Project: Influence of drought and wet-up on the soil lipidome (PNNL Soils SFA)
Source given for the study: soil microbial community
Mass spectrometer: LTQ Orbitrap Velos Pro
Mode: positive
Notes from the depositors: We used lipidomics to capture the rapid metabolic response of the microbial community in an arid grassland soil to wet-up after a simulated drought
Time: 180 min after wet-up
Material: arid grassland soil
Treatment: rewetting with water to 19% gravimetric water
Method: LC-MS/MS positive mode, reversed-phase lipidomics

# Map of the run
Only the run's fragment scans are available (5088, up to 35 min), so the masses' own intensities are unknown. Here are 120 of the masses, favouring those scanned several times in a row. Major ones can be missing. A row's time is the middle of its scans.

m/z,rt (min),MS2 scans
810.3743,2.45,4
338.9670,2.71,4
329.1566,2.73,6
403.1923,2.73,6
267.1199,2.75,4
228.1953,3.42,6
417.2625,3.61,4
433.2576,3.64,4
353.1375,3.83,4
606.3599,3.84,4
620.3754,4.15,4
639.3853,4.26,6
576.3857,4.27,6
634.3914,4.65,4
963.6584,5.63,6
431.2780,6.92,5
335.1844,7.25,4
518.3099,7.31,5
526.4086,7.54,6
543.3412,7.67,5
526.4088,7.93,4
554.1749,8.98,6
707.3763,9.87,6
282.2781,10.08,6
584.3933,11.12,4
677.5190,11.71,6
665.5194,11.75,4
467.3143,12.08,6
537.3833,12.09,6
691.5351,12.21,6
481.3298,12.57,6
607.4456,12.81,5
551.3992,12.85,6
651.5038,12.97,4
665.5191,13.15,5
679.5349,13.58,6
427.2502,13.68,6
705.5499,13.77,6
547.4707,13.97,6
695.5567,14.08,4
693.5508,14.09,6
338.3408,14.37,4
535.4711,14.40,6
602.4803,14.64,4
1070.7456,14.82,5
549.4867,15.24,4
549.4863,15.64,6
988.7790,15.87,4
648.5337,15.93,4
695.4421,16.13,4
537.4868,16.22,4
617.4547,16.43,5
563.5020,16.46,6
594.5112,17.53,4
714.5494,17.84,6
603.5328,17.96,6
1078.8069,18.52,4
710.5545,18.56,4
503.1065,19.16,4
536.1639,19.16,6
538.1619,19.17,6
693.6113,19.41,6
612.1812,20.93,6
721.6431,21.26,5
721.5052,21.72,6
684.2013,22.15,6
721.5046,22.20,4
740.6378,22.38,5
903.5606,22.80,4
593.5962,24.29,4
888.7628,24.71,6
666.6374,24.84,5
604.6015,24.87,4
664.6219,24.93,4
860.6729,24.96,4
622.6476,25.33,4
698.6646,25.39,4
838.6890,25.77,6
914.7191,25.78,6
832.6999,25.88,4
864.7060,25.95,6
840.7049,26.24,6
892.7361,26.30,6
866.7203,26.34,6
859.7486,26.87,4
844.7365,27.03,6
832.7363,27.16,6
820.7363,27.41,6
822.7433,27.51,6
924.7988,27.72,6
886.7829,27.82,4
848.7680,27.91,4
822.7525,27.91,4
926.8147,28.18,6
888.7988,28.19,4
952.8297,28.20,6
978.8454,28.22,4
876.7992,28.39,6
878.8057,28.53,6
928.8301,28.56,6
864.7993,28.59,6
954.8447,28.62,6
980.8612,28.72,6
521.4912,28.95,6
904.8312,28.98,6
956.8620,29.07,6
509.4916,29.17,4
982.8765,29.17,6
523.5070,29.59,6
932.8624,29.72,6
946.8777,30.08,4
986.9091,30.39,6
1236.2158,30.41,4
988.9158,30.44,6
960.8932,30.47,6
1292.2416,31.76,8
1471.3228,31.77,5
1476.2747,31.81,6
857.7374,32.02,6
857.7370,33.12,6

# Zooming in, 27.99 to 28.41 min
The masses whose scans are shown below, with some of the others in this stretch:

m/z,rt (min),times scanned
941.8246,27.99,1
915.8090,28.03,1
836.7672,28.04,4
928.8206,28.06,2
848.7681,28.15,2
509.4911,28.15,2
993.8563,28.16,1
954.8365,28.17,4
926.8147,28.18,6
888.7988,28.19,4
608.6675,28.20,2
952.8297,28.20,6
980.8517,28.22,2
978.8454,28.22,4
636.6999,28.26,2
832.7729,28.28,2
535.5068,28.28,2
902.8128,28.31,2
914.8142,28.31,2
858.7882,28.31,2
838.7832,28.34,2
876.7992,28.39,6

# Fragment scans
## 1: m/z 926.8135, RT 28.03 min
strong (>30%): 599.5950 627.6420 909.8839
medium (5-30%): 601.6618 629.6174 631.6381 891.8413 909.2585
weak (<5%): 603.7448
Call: Tentative composition C59H108NO6+.

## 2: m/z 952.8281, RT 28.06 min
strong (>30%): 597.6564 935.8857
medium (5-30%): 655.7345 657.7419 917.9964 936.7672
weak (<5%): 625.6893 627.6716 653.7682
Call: Tentative composition C61H110NO6+. Much of the strong signal is not assigned to this ion.

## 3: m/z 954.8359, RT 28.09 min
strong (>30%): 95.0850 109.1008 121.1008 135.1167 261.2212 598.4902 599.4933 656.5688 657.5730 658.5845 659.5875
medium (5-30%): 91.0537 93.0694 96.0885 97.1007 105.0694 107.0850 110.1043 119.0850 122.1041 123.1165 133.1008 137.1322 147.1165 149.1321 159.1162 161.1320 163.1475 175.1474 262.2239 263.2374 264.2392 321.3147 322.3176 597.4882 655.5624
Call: Tentative composition C61H110NO6+. What was isolated is the M+2 isotope of that ion.

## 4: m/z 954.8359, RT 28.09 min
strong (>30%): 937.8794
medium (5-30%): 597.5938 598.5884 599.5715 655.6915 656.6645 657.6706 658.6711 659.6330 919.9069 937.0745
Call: Ion formula C61H110NO6+; adduct and structure open. What was isolated is the M+2 isotope of that ion.

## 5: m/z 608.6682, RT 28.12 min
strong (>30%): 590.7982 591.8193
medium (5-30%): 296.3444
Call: Likely inorganic or metal-containing ion. A better scan would help confirm this.

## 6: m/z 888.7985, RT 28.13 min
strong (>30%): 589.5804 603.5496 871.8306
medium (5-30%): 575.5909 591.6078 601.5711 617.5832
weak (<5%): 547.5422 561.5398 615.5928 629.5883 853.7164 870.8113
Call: Tentative composition C56H106NO6+. A better scan would help confirm this.

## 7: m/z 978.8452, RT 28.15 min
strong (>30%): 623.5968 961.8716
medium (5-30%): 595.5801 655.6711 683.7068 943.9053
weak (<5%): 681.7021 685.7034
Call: Ion formula C63H112NO6+; adduct and structure open. A better scan would help confirm this. Much of the strong signal is not assigned to this ion.

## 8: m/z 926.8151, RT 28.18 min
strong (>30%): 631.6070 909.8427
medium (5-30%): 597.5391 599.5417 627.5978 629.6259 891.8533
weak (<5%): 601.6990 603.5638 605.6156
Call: Tentative composition C59H108NO6+. Much of the strong signal is not assigned to this ion.

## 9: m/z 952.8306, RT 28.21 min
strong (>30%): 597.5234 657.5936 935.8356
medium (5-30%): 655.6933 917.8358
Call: Tentative composition C61H110NO6+.

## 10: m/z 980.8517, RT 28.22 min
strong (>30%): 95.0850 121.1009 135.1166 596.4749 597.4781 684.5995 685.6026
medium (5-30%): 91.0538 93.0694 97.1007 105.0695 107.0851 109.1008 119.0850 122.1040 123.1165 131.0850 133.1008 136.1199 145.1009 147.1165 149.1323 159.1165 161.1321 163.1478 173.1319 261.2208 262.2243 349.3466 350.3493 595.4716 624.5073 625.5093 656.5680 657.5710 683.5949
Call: Ion formula C63H112NO6+; adduct and structure open. Class: Glycerolipids. What was isolated is the M+2 isotope of that ion.

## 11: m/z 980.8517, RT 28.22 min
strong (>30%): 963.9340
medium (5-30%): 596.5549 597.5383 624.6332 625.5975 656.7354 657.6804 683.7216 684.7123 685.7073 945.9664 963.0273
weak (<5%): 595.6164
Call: Tentative composition C63H112NO6+. What was isolated is the M+2 isotope of that ion.

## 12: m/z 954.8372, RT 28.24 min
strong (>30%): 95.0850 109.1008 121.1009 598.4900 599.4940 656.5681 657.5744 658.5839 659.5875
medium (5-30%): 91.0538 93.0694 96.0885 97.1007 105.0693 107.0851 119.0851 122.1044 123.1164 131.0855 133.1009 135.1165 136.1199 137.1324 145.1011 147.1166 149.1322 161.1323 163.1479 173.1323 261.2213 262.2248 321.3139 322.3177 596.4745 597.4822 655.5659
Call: Tentative composition C61H110NO6+. What was isolated is the M+2 isotope of that ion.

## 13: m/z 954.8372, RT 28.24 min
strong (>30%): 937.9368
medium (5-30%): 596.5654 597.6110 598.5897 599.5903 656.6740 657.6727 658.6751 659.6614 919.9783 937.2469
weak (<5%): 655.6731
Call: Ion formula C61H110NO6+; adduct and structure open. What was isolated is the M+2 isotope of that ion.

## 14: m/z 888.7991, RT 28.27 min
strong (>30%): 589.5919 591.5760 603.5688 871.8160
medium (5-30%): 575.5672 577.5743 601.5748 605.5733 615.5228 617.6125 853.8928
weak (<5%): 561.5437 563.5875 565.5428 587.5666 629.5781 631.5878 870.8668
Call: Tentative composition C56H106NO6+.

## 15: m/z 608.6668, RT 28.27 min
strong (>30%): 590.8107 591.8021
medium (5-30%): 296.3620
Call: Likely inorganic or metal-containing ion. A better scan would help confirm this.

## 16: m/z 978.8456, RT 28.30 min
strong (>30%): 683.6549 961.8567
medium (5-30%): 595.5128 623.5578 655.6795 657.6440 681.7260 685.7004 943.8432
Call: Ion formula C63H112NO6+; adduct and structure open. Much of the strong signal is not assigned to this ion.

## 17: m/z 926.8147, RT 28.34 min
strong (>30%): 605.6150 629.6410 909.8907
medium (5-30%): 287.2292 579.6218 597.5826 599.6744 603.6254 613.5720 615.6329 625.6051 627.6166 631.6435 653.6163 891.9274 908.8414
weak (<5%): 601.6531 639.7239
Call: Tentative composition C59H108NO6+.

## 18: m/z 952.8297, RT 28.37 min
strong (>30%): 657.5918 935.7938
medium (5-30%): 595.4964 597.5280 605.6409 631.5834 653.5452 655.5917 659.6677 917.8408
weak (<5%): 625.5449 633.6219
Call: Tentative composition C61H110NO6+.

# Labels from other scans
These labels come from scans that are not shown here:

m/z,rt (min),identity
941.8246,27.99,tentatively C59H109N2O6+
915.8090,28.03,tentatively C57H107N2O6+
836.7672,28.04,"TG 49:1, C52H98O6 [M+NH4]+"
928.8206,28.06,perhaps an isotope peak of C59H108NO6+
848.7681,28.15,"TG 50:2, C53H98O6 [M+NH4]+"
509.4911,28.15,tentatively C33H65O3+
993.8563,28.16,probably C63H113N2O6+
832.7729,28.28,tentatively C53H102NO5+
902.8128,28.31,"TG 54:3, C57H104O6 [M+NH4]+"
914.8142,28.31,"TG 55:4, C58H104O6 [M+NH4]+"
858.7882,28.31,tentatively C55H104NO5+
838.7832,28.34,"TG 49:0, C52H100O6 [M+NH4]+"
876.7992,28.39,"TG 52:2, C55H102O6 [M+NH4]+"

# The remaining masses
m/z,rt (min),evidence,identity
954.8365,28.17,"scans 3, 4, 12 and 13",perhaps an isotope peak of C61H110NO6+
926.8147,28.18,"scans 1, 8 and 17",tentatively C59H108NO6+
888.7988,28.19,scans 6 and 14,tentatively C56H106NO6+
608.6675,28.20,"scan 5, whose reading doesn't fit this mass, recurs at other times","no label (perhaps background, or a peak's tail)"
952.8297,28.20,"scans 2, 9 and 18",tentatively C61H110NO6+ (the spectrum may be mixed)
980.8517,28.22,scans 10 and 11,perhaps an isotope peak of C63H112NO6+
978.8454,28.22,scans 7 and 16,probably C63H112NO6+ (the spectrum may be mixed)
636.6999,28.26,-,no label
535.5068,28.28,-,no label